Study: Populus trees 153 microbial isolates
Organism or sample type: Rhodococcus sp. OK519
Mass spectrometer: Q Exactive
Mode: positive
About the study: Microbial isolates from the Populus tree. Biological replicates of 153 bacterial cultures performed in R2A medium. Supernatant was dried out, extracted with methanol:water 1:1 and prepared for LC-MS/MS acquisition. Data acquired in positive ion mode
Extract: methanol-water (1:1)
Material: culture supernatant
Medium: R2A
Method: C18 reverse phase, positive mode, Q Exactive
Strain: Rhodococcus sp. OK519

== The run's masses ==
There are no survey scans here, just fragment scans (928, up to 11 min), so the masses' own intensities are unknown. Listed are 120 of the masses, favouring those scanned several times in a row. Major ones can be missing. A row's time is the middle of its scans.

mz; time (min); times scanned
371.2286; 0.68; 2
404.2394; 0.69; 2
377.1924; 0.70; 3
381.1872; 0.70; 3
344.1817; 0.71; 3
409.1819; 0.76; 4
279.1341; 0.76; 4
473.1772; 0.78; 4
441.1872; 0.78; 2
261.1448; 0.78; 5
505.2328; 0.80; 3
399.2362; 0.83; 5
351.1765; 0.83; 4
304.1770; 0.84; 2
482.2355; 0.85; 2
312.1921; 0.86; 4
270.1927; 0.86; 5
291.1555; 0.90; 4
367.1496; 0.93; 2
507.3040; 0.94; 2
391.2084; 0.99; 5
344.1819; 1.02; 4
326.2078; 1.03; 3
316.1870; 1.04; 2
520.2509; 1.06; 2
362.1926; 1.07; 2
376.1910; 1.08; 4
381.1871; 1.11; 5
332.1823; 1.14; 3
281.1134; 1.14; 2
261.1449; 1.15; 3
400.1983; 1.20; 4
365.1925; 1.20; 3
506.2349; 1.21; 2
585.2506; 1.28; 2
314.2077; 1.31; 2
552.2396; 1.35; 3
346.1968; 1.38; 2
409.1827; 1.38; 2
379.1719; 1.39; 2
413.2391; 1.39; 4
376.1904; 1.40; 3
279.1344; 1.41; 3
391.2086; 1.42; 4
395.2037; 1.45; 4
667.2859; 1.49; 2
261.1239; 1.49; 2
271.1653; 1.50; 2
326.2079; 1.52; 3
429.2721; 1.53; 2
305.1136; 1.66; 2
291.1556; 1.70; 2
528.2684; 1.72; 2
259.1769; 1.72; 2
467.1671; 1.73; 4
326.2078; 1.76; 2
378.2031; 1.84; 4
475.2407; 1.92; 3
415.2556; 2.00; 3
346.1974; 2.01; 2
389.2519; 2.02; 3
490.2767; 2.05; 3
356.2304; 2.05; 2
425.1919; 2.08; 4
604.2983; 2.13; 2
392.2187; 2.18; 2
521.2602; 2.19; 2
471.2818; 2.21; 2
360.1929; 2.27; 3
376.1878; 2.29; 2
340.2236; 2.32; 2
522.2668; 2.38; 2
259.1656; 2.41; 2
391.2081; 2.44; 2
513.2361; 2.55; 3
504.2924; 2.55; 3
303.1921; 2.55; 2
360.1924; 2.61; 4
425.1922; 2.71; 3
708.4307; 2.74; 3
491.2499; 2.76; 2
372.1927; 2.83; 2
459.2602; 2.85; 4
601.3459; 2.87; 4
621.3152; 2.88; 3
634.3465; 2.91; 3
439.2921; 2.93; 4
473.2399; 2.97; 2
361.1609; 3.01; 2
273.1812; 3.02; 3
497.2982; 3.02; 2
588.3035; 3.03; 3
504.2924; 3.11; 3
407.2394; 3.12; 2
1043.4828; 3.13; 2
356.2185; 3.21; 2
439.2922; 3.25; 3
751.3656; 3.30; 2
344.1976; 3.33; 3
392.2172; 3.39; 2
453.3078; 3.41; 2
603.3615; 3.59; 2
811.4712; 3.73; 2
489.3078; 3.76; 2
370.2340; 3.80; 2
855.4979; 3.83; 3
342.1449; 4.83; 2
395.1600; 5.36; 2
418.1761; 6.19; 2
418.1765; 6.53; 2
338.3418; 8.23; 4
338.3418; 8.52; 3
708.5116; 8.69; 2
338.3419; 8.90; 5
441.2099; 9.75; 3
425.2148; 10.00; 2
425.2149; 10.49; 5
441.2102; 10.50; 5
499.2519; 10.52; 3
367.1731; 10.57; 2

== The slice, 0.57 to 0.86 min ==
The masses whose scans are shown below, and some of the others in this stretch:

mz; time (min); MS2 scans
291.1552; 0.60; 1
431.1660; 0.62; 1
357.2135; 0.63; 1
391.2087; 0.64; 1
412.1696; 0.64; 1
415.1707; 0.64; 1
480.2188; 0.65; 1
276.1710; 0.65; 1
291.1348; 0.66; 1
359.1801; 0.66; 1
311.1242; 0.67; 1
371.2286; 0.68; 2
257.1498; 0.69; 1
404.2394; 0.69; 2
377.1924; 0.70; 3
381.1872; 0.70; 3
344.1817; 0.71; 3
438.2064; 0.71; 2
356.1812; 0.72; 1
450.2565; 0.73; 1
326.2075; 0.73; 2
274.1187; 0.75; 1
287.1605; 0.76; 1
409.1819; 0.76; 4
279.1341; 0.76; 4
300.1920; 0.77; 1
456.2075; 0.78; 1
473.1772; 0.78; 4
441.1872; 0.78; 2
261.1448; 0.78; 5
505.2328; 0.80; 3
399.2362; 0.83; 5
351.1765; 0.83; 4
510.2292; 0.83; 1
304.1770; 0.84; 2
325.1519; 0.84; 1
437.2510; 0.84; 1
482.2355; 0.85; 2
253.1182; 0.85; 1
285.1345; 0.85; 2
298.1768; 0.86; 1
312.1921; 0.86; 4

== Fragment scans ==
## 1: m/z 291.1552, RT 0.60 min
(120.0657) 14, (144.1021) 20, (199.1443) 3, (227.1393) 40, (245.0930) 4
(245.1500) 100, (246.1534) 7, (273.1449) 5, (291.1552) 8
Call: Likely formula C12H22N2O6 ([M+H]+, ion C12H23N2O6+). Estimated probability 0.99.
Annotated peaks:
m/z 291.1552 precursor
m/z 273.1449 C12H21N2O5+ loss of H2O
m/z 245.1500 C11H21N2O4+ loss of CH2O2
m/z 227.1393 C11H19N2O3+ loss of CH2O2 + H2O
m/z 144.1021 C7H14NO2+
Possible structures for C12H22N2O6 [M+H]+ (probability):
CC(C)CC(NCC(=O)NC(C(=O)O)C(C)O)C(=O)O (in silico) (0.20)
CCC(C)C(NCC(=O)NC(C(=O)O)C(C)O)C(=O)O (in silico) (0.04)
something else (0.76)

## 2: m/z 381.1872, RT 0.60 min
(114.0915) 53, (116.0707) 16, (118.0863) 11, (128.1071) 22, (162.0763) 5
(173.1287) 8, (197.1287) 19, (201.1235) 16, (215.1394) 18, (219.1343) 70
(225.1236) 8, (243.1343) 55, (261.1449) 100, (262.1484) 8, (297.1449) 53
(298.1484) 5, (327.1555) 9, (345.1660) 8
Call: Likely formula C15H28N2O9 ([M+H]+, ion C15H29N2O9+). Estimated probability 0.72.
Annotated peaks:
m/z 345.1660 C15H25N2O7+ loss of 2 H2O
m/z 327.1555 C15H23N2O6+ loss of 3 H2O
m/z 297.1449 C14H21N2O5+
m/z 261.1449 C11H21N2O5+
m/z 243.1343 C11H19N2O4+
m/z 219.1343 C9H19N2O4+
m/z 215.1394 C10H19N2O3+
m/z 201.1235 C9H17N2O3+
m/z 197.1287 C10H17N2O2+
m/z 173.1287 C8H17N2O2+
m/z 162.0763 C6H12NO4+
m/z 128.1071 C7H14NO+
m/z 118.0863 C5H12NO2+
m/z 116.0707 C5H10NO2+
m/z 114.0915 C6H12NO+

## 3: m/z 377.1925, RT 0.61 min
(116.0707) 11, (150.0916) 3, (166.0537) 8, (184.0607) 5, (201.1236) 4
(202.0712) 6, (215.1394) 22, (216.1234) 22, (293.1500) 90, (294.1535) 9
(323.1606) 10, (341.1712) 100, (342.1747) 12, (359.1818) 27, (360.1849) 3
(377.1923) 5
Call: Likely formula C16H28N2O8 ([M+H]+, ion C16H29N2O8+). Estimated probability 0.87.
Annotated peaks:
m/z 377.1923 precursor
m/z 359.1818 C16H27N2O7+ loss of H2O
m/z 341.1712 C16H25N2O6+ loss of 2 H2O
m/z 323.1606 C16H23N2O5+ loss of 3 H2O
m/z 293.1500 C15H21N2O4+
m/z 216.1234 C10H18NO4+
m/z 215.1394 C10H19N2O3+
m/z 202.0712 C8H12NO5+
m/z 184.0607 C8H10NO4+
m/z 116.0707 C5H10NO2+
Possible structures for C16H28N2O8 [M+H]+ (probability):
CC(C)C(NCC(=O)C(O)C(O)C(O)CO)C(=O)N1CCCC1C(=O)O (in silico) (0.12)
something else (0.88)

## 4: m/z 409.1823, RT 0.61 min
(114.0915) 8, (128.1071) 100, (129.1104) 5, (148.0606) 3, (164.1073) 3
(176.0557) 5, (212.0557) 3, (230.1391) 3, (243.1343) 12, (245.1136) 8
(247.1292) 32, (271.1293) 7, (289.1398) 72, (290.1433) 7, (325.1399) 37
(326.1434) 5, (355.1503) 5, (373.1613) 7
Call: Likely formula C16H28N2O10 ([M+H]+, ion C16H29N2O10+). Estimated probability 0.88.
Annotated peaks:
m/z 373.1613 C16H25N2O8+ loss of 2 H2O
m/z 355.1503 C16H23N2O7+ loss of 3 H2O
m/z 325.1399 C15H21N2O6+
m/z 289.1398 C12H21N2O6+
m/z 271.1293 C12H19N2O5+
m/z 247.1292 C10H19N2O5+
m/z 245.1136 C10H17N2O5+
m/z 243.1343 C11H19N2O4+
m/z 176.0557 C6H10NO5+
m/z 128.1071 C7H14NO+
m/z 114.0915 C6H12NO+

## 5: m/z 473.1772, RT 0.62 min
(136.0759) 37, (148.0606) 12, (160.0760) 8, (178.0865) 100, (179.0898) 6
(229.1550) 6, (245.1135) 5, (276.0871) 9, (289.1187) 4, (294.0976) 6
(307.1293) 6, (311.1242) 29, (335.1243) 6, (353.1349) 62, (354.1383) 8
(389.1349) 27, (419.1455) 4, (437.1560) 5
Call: Likely formula C20H28N2O11 ([M+H]+, ion C20H29N2O11+). Estimated probability 0.98.
Annotated peaks:
m/z 437.1560 C20H25N2O9+ loss of 2 H2O
m/z 419.1455 C20H23N2O8+ loss of 3 H2O
m/z 389.1349 C19H21N2O7+
m/z 353.1349 C16H21N2O7+
m/z 335.1243 C16H19N2O6+
m/z 311.1242 C14H19N2O6+
m/z 307.1293 C15H19N2O5+
m/z 294.0976 C14H16NO6+
m/z 289.1187 C15H17N2O4+
m/z 276.0871 C14H14NO5+
m/z 245.1135 C10H17N2O5+
m/z 229.1550 C11H21N2O3+
m/z 178.0865 C10H12NO2+
m/z 160.0760 C10H10NO+
m/z 148.0606 C5H10NO4+
m/z 136.0759 C8H10NO+

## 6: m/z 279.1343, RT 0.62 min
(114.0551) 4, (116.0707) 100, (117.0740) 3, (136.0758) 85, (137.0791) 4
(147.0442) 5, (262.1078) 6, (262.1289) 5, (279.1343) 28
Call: [M+H]+, C14H18N2O4, NC(Cc1ccc(O)cc1)C(=O)N1CCCC1C(=O)O, tyrosyl-proline [level 2] Stereochemistry is not determined.
Annotated peaks:
m/z 279.1343 precursor
m/z 262.1078 C14H16NO4+ loss of NH3
m/z 147.0442 C9H7O2+
m/z 136.0758 C8H10NO+ tyrosine immonium
m/z 116.0707 C5H10NO2+ from *N1CCCC1C(=O)O
m/z 114.0551 C5H8NO2+ from *N1CCCC1C(=O)O

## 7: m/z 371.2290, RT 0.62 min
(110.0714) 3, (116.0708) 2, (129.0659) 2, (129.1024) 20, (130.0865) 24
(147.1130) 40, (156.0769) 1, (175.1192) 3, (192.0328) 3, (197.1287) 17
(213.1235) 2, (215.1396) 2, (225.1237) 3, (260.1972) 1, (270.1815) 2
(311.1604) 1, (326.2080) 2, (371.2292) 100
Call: Likely formula C17H30N4O5 ([M+H]+, ion C17H31N4O5+). Estimated probability 0.96.
Annotated peaks:
m/z 371.2292 precursor
m/z 326.2080 C16H28N3O4+ loss of CH3NO
m/z 270.1815 C13H24N3O3+
m/z 225.1237 C11H17N2O3+
m/z 215.1396 C10H19N2O3+
m/z 213.1235 C10H17N2O3+
m/z 197.1287 C10H17N2O2+
m/z 175.1192 C6H15N4O2+
m/z 147.1130 C6H15N2O2+
m/z 130.0865 C6H12NO2+
m/z 129.0659 C5H9N2O2+
m/z 116.0708 C5H10NO2+
m/z 110.0714 C5H8N3+
Possible structures for C17H30N4O5 [M+H]+ (probability):
Pyroglutamylisoleucyllysine, CCC(C)C(NC(=O)C1CCC(=O)N1)C(=O)NC(CCCCN)C(=O)O (0.24)
PyroGlu-Leu-Lys, CC(C)CC(NC(=O)C1CCC(=O)N1)C(=O)NC(CCCCN)C(=O)O (0.18)
something else (0.58)

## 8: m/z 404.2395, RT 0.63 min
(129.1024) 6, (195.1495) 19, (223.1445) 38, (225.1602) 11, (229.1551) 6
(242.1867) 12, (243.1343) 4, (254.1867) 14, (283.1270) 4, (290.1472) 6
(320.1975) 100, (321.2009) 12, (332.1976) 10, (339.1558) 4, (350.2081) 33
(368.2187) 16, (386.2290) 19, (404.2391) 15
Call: Likely formula C18H33N3O7 ([M+H]+, ion C18H34N3O7+). Estimated probability 0.81.
Annotated peaks:
m/z 404.2391 precursor
m/z 386.2290 C18H32N3O6+ loss of H2O
m/z 368.2187 C18H30N3O5+ loss of 2 H2O
m/z 350.2081 C18H28N3O4+ loss of 3 H2O
m/z 332.1976 C18H26N3O3+
m/z 320.1975 C17H26N3O3+
m/z 254.1867 C13H24N3O2+
m/z 243.1343 C11H19N2O4+
m/z 242.1867 C12H24N3O2+
m/z 229.1551 C11H21N2O3+
m/z 225.1602 C12H21N2O2+
m/z 223.1445 C12H19N2O2+
m/z 195.1495 C11H19N2O+

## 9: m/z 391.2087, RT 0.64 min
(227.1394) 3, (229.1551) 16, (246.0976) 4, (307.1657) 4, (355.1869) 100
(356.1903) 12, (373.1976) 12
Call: Likely formula C17H30N2O8 ([M+H]+, ion C17H31N2O8+). Estimated probability 0.97.
Annotated peaks:
m/z 373.1976 C17H29N2O7+ loss of H2O
m/z 355.1869 C17H27N2O6+ loss of 2 H2O
m/z 307.1657 C16H23N2O4+
m/z 246.0976 C10H16NO6+
m/z 229.1551 C11H21N2O3+
Possible structures for C17H30N2O8 [M+H]+ (probability):
CC(C)CC(NC(=O)C1CCCN1CC(=O)C(O)C(O)C(O)CO)C(=O)O (in silico) (0.11)
CCC(C)C(NC(=O)C1CCCN1CC(=O)C(O)C(O)C(O)CO)C(=O)O (in silico) (0.03)
something else (0.86)

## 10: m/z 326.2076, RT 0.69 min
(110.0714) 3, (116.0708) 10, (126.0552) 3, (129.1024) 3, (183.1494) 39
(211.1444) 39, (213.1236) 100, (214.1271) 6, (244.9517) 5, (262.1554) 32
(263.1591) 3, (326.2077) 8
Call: Likely formula C16H27N3O4 ([M+H]+, ion C16H28N3O4+). Estimated probability 0.97. Likely class: Polypeptides.
Annotated peaks:
m/z 326.2077 precursor
m/z 262.1554 C14H20N3O2+
m/z 213.1236 C10H17N2O3+
m/z 211.1444 C11H19N2O2+
m/z 183.1494 C10H19N2O+
m/z 116.0708 C5H10NO2+
Possible structures for C16H27N3O4 [M+H]+ (probability):
Ile-Pro-Pro, CCC(C)C(N)C(=O)N1CCCC1C(=O)N1CCCC1C(=O)O (0.47)
Leu-Pro-Pro, CC(C)CC(N)C(=O)N1CCCC1C(=O)N1CCCC1C(=O)O (0.32)
something else (0.21)

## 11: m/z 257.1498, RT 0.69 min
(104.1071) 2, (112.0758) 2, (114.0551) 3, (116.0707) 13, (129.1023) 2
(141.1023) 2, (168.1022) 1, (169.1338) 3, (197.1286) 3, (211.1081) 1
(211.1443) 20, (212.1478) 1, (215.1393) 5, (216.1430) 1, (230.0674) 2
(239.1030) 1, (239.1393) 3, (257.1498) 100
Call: Ion formula C12H21N2O4+; adduct and structure open. Estimated probability 0.99. Likely class: Carboxylic acids and derivatives.
Annotated peaks:
m/z 257.1498 precursor
m/z 239.1393 C12H19N2O3+ loss of H2O
m/z 215.1393 C10H19N2O3+ loss of C2H2O
m/z 211.1443 C11H19N2O2+ loss of CH2O2
m/z 211.1081 C10H15N2O3+ loss of C2H6O
m/z 197.1286 C10H17N2O2+ loss of C2H4O2
m/z 169.1338 C9H17N2O+ loss of C3H4O3
m/z 168.1022 C9H14NO2+ loss of C3H7NO2
m/z 141.1023 C7H13N2O+
m/z 116.0707 C5H10NO2+
m/z 114.0551 C5H8NO2+
m/z 112.0758 C6H10NO+
m/z 104.1071 C5H14NO+

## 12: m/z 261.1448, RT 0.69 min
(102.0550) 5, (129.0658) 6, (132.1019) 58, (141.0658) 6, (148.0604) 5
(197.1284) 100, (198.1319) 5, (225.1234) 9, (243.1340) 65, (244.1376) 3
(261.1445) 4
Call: Ion formula C11H21N2O5+; adduct and structure open. Estimated probability 1.00.
Annotated peaks:
m/z 261.1445 precursor
m/z 243.1340 C11H19N2O4+ loss of H2O
m/z 225.1234 C11H17N2O3+ loss of 2 H2O
m/z 197.1284 C10H17N2O2+ loss of CH2O2 + H2O
m/z 148.0604 C5H10NO4+
m/z 141.0658 C6H9N2O2+
m/z 132.1019 C6H14NO2+
m/z 129.0658 C5H9N2O2+
m/z 102.0550 C4H8NO2+

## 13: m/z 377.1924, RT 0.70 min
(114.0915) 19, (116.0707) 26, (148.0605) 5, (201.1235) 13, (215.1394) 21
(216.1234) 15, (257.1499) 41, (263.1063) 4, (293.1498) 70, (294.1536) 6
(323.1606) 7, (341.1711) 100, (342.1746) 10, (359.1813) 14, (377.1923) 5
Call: Likely formula C16H28N2O8 ([M+H]+, ion C16H29N2O8+). Estimated probability 0.94.
Annotated peaks:
m/z 377.1923 precursor
m/z 359.1813 C16H27N2O7+ loss of H2O
m/z 341.1711 C16H25N2O6+ loss of 2 H2O
m/z 323.1606 C16H23N2O5+ loss of 3 H2O
m/z 293.1498 C15H21N2O4+
m/z 257.1499 C12H21N2O4+
m/z 216.1234 C10H18NO4+
m/z 215.1394 C10H19N2O3+
m/z 201.1235 C9H17N2O3+
m/z 148.0605 C5H10NO4+
m/z 116.0707 C5H10NO2+
m/z 114.0915 C6H12NO+

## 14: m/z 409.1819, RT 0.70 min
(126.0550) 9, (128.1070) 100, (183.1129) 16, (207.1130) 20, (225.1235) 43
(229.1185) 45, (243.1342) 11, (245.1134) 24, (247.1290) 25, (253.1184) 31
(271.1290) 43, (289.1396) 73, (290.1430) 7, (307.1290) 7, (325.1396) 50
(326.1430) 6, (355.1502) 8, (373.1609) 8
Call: Likely formula C16H28N2O10 ([M+H]+, ion C16H29N2O10+). Estimated probability 0.75.
Annotated peaks:
m/z 373.1609 C16H25N2O8+ loss of 2 H2O
m/z 355.1502 C16H23N2O7+ loss of 3 H2O
m/z 325.1396 C15H21N2O6+
m/z 307.1290 C15H19N2O5+
m/z 289.1396 C12H21N2O6+
m/z 271.1290 C12H19N2O5+
m/z 247.1290 C10H19N2O5+
m/z 245.1134 C10H17N2O5+
m/z 243.1342 C11H19N2O4+
m/z 229.1185 C10H17N2O4+
m/z 225.1235 C11H17N2O3+
m/z 207.1130 C11H15N2O2+
m/z 183.1129 C9H15N2O2+
m/z 128.1070 C7H14NO+
m/z 126.0550 C6H8NO2+

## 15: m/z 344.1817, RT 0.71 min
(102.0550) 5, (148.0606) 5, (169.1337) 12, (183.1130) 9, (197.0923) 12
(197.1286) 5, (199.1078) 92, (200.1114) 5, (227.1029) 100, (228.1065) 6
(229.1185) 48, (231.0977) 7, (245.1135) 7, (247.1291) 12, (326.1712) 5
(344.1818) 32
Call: Likely formula C15H25N3O6 ([M+H]+, ion C15H26N3O6+). Estimated probability 1.00.
Annotated peaks:
m/z 344.1818 precursor
m/z 326.1712 C15H24N3O5+ loss of H2O
m/z 247.1291 C10H19N2O5+ loss of C5H7NO
m/z 245.1135 C10H17N2O5+ loss of C5H9NO
m/z 231.0977 C9H15N2O5+
m/z 229.1185 C10H17N2O4+
m/z 227.1029 C10H15N2O4+
m/z 199.1078 C9H15N2O3+
m/z 197.1286 C10H17N2O2+
m/z 197.0923 C9H13N2O3+
m/z 183.1130 C9H15N2O2+
m/z 169.1337 C9H17N2O+
m/z 148.0606 C5H10NO4+
m/z 102.0550 C4H8NO2+
Possible structures for C15H25N3O6 [M+H]+ (probability):
Pro-Glu-Val, CC(C)C(NC(=O)C(CCC(=O)O)NC(=O)C1CCCN1)C(=O)O (0.43)
something else (0.57)

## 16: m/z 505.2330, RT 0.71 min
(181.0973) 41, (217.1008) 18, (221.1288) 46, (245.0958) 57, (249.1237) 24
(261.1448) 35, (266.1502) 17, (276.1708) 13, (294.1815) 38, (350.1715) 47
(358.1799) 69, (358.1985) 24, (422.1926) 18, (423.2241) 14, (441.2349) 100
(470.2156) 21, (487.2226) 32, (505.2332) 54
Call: Likely formula C21H36N4O8S ([M+H]+, ion C21H37N4O8S+). Estimated probability 0.97.
Annotated peaks:
m/z 505.2332 precursor
m/z 487.2226 C21H35N4O7S+ loss of H2O
m/z 441.2349 C20H33N4O7+ loss of CH4OS
m/z 423.2241 C20H31N4O6+
m/z 422.1926 C20H28N3O7+
m/z 358.1985 C16H28N3O6+
m/z 358.1799 C16H28N3O4S+
m/z 350.1715 C17H24N3O5+
m/z 294.1815 C15H24N3O3+
m/z 276.1708 C15H22N3O2+
m/z 266.1502 C13H20N3O3+
m/z 261.1448 C11H21N2O5+
m/z 249.1237 C13H17N2O3+
m/z 221.1288 C12H17N2O2+
m/z 181.0973 C9H13N2O2+

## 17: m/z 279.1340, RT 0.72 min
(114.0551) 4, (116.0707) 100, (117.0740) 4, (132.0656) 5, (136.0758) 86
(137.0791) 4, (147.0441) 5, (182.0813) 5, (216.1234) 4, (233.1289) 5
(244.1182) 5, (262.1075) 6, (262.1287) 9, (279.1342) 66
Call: Ion formula C14H19N2O4+; adduct and structure open. Estimated probability 1.00. Likely class: Carboxylic acids and derivatives.
Annotated peaks:
m/z 279.1342 precursor
m/z 262.1075 C14H16NO4+ loss of NH3
m/z 233.1289 C13H17N2O2+ loss of CH2O2
m/z 182.0813 C9H12NO3+ loss of C5H7NO
m/z 147.0441 C9H7O2+
m/z 136.0758 C8H10NO+
m/z 132.0656 C5H10NO3+
m/z 116.0707 C5H10NO2+
m/z 114.0551 C5H8NO2+

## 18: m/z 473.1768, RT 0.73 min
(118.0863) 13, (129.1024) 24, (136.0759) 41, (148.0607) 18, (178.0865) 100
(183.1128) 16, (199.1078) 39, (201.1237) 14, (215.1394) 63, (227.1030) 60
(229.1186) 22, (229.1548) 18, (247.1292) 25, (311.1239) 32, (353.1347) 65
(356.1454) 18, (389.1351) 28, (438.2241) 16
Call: Likely formula C20H28N2O11 ([M+H]+, ion C20H29N2O11+). This scan alone may not settle the call. Estimated probability 0.79.
Annotated peaks:
m/z 389.1351 C19H21N2O7+
m/z 353.1347 C16H21N2O7+
m/z 311.1239 C14H19N2O6+
m/z 247.1292 C10H19N2O5+
m/z 229.1548 C11H21N2O3+
m/z 229.1186 C10H17N2O4+
m/z 227.1030 C10H15N2O4+
m/z 215.1394 C10H19N2O3+
m/z 201.1237 C9H17N2O3+
m/z 199.1078 C9H15N2O3+
m/z 183.1128 C9H15N2O2+
m/z 178.0865 C10H12NO2+
m/z 148.0607 C5H10NO4+
m/z 136.0759 C8H10NO+
m/z 118.0863 C5H12NO2+

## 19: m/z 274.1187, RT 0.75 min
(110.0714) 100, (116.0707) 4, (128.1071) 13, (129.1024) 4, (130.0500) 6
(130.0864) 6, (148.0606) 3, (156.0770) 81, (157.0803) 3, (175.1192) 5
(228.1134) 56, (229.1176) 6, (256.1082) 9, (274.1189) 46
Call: Tentatively O=C(Cc1ccccc1)NC(Cc1cnc[nH]1)C(=O)O (C14H15N3O3, [M+H]+). Estimated probability 0.61.
Annotated peaks:
m/z 274.1189 precursor
m/z 256.1082 C14H14N3O2+ loss of H2O
m/z 228.1134 C13H14N3O+ loss of CH2O2
m/z 156.0770 C6H10N3O2+
m/z 130.0864 C6H12NO2+
m/z 130.0500 C5H8NO3+
m/z 110.0714 C5H8N3+
Possible structures for C14H15N3O3 [M+H]+ (probability):
O=C(Cc1ccccc1)NC(Cc1cnc[nH]1)C(=O)O (0.61)
something else (0.39)

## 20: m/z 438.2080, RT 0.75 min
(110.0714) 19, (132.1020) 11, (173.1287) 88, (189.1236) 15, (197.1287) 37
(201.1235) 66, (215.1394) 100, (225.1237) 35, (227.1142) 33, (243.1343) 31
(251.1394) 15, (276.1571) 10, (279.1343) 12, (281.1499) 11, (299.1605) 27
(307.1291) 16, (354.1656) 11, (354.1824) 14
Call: Likely formula C17H31N3O10 ([M+H]+, ion C17H32N3O10+). Estimated probability 0.92.
Annotated peaks:
m/z 354.1656 C16H24N3O6+
m/z 307.1291 C15H19N2O5+
m/z 299.1605 C14H23N2O5+
m/z 281.1499 C14H21N2O4+
m/z 279.1343 C14H19N2O4+
m/z 243.1343 C11H19N2O4+
m/z 225.1237 C11H17N2O3+
m/z 215.1394 C10H19N2O3+
m/z 201.1235 C9H17N2O3+
m/z 197.1287 C10H17N2O2+
m/z 189.1236 C8H17N2O3+
m/z 173.1287 C8H17N2O2+
m/z 132.1020 C6H14NO2+
m/z 110.0714 C5H8N3+

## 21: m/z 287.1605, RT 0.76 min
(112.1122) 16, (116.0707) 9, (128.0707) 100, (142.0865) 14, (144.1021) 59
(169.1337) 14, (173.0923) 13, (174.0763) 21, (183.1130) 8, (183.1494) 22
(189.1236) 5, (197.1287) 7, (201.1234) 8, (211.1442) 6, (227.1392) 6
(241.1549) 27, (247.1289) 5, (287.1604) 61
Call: Likely formula C13H22N2O5 ([M+H]+, ion C13H23N2O5+). Estimated probability 0.95.
Annotated peaks:
m/z 287.1604 precursor
m/z 247.1289 C10H19N2O5+ loss of C3H4
m/z 241.1549 C12H21N2O3+ loss of CH2O2
m/z 227.1392 C11H19N2O3+ loss of C2H4O2
m/z 211.1442 C11H19N2O2+ loss of C2H4O3
m/z 201.1234 C9H17N2O3+ loss of C4H6O2
m/z 197.1287 C10H17N2O2+ loss of C3H6O3
m/z 189.1236 C8H17N2O3+ loss of C5H6O2
m/z 183.1494 C10H19N2O+
m/z 183.1130 C9H15N2O2+
m/z 174.0763 C7H12NO4+
m/z 173.0923 C7H13N2O3+
m/z 169.1337 C9H17N2O+
m/z 144.1021 C7H14NO2+
m/z 142.0865 C7H12NO2+
m/z 128.0707 C6H10NO2+
m/z 116.0707 C5H10NO2+
m/z 112.1122 C7H14N+

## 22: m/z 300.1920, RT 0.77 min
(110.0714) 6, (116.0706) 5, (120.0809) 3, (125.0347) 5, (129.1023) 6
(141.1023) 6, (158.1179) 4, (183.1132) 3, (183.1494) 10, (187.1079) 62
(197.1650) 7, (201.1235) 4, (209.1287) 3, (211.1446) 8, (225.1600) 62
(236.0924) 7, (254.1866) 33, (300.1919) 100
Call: Likely formula C14H25N3O4 ([M+H]+, ion C14H26N3O4+). Estimated probability 0.92.
Annotated peaks:
m/z 300.1919 precursor
m/z 254.1866 C13H24N3O2+ loss of CH2O2
m/z 225.1600 C12H21N2O2+ loss of C2H5NO2
m/z 211.1446 C11H19N2O2+ loss of C3H7NO2
m/z 209.1287 C11H17N2O2+ loss of C3H9NO2
m/z 201.1235 C9H17N2O3+ loss of C5H9NO
m/z 197.1650 C11H21N2O+
m/z 187.1079 C8H15N2O3+
m/z 183.1494 C10H19N2O+
m/z 183.1132 C9H15N2O2+
m/z 158.1179 C8H16NO2+
m/z 141.1023 C7H13N2O+
m/z 125.0347 C5H5N2O2+
m/z 116.0706 C5H10NO2+
m/z 110.0714 C5H8N3+

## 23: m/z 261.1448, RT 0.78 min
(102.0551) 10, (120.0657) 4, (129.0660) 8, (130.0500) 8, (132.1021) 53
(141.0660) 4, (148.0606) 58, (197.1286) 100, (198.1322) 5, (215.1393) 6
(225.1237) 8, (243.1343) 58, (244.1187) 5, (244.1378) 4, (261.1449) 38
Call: Ion formula C11H21N2O5+; adduct and structure open. Estimated probability 1.00. Likely class: Carboxylic acids and derivatives.
Annotated peaks:
m/z 261.1449 precursor
m/z 244.1187 C11H18NO5+ loss of NH3
m/z 243.1343 C11H19N2O4+ loss of H2O
m/z 225.1237 C11H17N2O3+ loss of 2 H2O
m/z 215.1393 C10H19N2O3+ loss of CH2O2
m/z 197.1286 C10H17N2O2+ loss of CH2O2 + H2O
m/z 148.0606 C5H10NO4+
m/z 141.0660 C6H9N2O2+
m/z 132.1021 C6H14NO2+
m/z 130.0500 C5H8NO3+
m/z 129.0660 C5H9N2O2+
m/z 102.0551 C4H8NO2+

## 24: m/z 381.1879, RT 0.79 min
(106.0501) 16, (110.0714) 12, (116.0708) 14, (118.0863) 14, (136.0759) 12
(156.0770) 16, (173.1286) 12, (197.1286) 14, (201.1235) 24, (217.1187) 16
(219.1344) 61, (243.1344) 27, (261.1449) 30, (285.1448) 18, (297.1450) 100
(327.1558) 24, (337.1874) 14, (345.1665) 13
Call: Likely formula C15H28N2O9 ([M+H]+, ion C15H29N2O9+). Estimated probability 0.83.
Annotated peaks:
m/z 345.1665 C15H25N2O7+ loss of 2 H2O
m/z 327.1558 C15H23N2O6+ loss of 3 H2O
m/z 297.1450 C14H21N2O5+
m/z 285.1448 C13H21N2O5+
m/z 261.1449 C11H21N2O5+
m/z 243.1344 C11H19N2O4+
m/z 219.1344 C9H19N2O4+
m/z 217.1187 C9H17N2O4+
m/z 201.1235 C9H17N2O3+
m/z 197.1286 C10H17N2O2+
m/z 173.1286 C8H17N2O2+
m/z 136.0759 C8H10NO+
m/z 118.0863 C5H12NO2+
m/z 116.0708 C5H10NO2+
m/z 106.0501 C3H8NO3+

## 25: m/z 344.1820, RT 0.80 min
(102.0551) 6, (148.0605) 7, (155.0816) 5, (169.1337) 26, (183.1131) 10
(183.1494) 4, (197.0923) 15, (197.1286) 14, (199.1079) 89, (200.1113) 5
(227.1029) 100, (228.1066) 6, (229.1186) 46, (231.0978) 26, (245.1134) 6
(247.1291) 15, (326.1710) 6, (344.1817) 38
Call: Likely formula C15H25N3O6 ([M+H]+, ion C15H26N3O6+). Estimated probability 1.00.
Annotated peaks:
m/z 344.1817 precursor
m/z 326.1710 C15H24N3O5+ loss of H2O
m/z 247.1291 C10H19N2O5+ loss of C5H7NO
m/z 245.1134 C10H17N2O5+ loss of C5H9NO
m/z 231.0978 C9H15N2O5+
m/z 229.1186 C10H17N2O4+
m/z 227.1029 C10H15N2O4+
m/z 199.1079 C9H15N2O3+
m/z 197.1286 C10H17N2O2+
m/z 197.0923 C9H13N2O3+
m/z 183.1494 C10H19N2O+
m/z 183.1131 C9H15N2O2+
m/z 169.1337 C9H17N2O+
m/z 155.0816 C7H11N2O2+
m/z 148.0605 C5H10NO4+
m/z 102.0551 C4H8NO2+
Possible structures for C15H25N3O6 [M+H]+ (probability):
Pro-Glu-Val, CC(C)C(NC(=O)C(CCC(=O)O)NC(=O)C1CCCN1)C(=O)O (0.43)
something else (0.57)

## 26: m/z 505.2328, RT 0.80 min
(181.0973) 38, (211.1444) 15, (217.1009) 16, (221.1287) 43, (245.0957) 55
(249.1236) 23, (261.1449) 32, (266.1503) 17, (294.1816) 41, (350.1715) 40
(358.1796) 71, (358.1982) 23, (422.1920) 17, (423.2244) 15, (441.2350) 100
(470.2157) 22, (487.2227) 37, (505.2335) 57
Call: Likely formula C21H36N4O8S ([M+H]+, ion C21H37N4O8S+). Estimated probability 0.97.
Annotated peaks:
m/z 505.2335 precursor
m/z 487.2227 C21H35N4O7S+ loss of H2O
m/z 441.2350 C20H33N4O7+ loss of CH4OS
m/z 423.2244 C20H31N4O6+
m/z 422.1920 C20H28N3O7+
m/z 358.1982 C16H28N3O6+
m/z 358.1796 C16H28N3O4S+
m/z 350.1715 C17H24N3O5+
m/z 294.1816 C15H24N3O3+
m/z 266.1503 C13H20N3O3+
m/z 261.1449 C11H21N2O5+
m/z 249.1236 C13H17N2O3+
m/z 221.1287 C12H17N2O2+
m/z 211.1444 C11H19N2O2+
m/z 181.0973 C9H13N2O2+

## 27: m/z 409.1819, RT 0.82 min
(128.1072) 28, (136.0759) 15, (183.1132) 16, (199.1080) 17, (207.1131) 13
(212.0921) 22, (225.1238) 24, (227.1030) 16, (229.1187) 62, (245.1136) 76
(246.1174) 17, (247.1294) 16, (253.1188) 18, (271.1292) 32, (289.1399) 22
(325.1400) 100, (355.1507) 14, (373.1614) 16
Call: Tentative composition C16H29N2O10+. Estimated probability 0.75.
Annotated peaks:
m/z 373.1614 C16H25N2O8+ loss of 2 H2O
m/z 355.1507 C16H23N2O7+ loss of 3 H2O
m/z 325.1400 C15H21N2O6+
m/z 289.1399 C12H21N2O6+
m/z 271.1292 C12H19N2O5+
m/z 247.1294 C10H19N2O5+
m/z 245.1136 C10H17N2O5+
m/z 229.1187 C10H17N2O4+
m/z 227.1030 C10H15N2O4+
m/z 225.1238 C11H17N2O3+
m/z 212.0921 C10H14NO4+
m/z 207.1131 C11H15N2O2+
m/z 199.1080 C9H15N2O3+
m/z 183.1132 C9H15N2O2+
m/z 136.0759 C8H10NO+
m/z 128.1072 C7H14NO+

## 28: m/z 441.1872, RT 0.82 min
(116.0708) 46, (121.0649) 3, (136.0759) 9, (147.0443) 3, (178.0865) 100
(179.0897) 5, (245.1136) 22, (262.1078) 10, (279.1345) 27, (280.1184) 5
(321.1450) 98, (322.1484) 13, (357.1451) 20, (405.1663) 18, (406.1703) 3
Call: Likely formula C20H28N2O9 ([M+H]+, ion C20H29N2O9+). This scan alone may not settle the call. Estimated probability 0.82.
Annotated peaks:
m/z 405.1663 C20H25N2O7+ loss of 2 H2O
m/z 357.1451 C19H21N2O5+
m/z 321.1450 C16H21N2O5+
m/z 280.1184 C14H18NO5+
m/z 279.1345 C14H19N2O4+
m/z 262.1078 C14H16NO4+
m/z 245.1136 C10H17N2O5+
m/z 178.0865 C10H12NO2+
m/z 136.0759 C8H10NO+
m/z 116.0708 C5H10NO2+

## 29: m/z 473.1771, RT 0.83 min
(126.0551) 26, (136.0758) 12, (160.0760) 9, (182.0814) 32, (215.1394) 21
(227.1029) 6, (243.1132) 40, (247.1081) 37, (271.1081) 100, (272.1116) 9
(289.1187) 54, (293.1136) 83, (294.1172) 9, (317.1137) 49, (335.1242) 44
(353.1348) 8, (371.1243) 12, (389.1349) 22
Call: Likely formula C20H28N2O11 ([M+H]+, ion C20H29N2O11+). Estimated probability 0.90.
Annotated peaks:
m/z 389.1349 C19H21N2O7+
m/z 371.1243 C19H19N2O6+
m/z 353.1348 C16H21N2O7+
m/z 335.1242 C16H19N2O6+
m/z 293.1136 C14H17N2O5+
m/z 289.1187 C15H17N2O4+
m/z 247.1081 C13H15N2O3+
m/z 243.1132 C14H15N2O2+
m/z 227.1029 C10H15N2O4+
m/z 215.1394 C10H19N2O3+
m/z 182.0814 C9H12NO3+
m/z 160.0760 C10H10NO+
m/z 136.0758 C8H10NO+
m/z 126.0551 C6H8NO2+

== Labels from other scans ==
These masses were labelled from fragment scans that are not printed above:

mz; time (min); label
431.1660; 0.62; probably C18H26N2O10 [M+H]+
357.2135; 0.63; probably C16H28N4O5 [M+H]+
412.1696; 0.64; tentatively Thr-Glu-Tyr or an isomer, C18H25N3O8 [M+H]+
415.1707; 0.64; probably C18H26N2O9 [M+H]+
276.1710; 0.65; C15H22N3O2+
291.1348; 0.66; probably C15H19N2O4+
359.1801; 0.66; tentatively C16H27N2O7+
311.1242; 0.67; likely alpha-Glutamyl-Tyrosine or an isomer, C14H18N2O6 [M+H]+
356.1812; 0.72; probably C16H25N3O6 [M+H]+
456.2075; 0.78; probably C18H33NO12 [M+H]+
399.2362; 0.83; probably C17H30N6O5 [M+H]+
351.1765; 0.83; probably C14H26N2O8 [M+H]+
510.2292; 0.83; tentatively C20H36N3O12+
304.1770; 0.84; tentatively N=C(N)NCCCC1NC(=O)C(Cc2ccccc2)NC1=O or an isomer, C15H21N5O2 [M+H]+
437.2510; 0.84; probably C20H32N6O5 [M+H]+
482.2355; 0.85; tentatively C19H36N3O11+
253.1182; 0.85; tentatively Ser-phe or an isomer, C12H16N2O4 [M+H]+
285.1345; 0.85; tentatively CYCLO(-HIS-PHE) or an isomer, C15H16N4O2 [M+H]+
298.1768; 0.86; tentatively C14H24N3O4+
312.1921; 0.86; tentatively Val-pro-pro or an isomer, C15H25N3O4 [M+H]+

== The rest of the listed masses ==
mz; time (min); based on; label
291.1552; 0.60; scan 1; probably C12H22N2O6 [M+H]+
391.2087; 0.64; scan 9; probably C17H30N2O8 [M+H]+
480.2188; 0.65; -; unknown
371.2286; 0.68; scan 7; probably C17H30N4O5 [M+H]+
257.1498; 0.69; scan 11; C12H21N2O4+
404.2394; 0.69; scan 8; probably C18H33N3O7 [M+H]+
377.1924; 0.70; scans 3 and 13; probably C16H28N2O8 [M+H]+
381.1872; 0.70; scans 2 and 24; probably C15H28N2O9 [M+H]+
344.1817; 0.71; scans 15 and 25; probably C15H25N3O6 [M+H]+
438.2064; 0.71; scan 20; probably C17H31N3O10 [M+H]+
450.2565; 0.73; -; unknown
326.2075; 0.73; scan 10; probably C16H27N3O4 [M+H]+
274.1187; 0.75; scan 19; tentatively O=C(Cc1ccccc1)NC(Cc1cnc[nH]1)C(=O)O, C14H15N3O3 [M+H]+
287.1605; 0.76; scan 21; probably C13H22N2O5 [M+H]+
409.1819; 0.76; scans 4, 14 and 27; probably C16H28N2O10 [M+H]+
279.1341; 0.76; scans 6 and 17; putatively tyrosyl-proline, C14H18N2O4 [M+H]+
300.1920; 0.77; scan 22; probably C14H25N3O4 [M+H]+
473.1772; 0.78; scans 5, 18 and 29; probably C20H28N2O11 [M+H]+
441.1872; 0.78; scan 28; probably C20H28N2O9 [M+H]+
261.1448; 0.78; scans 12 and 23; C11H21N2O5+
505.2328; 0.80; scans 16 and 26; probably C21H36N4O8S [M+H]+
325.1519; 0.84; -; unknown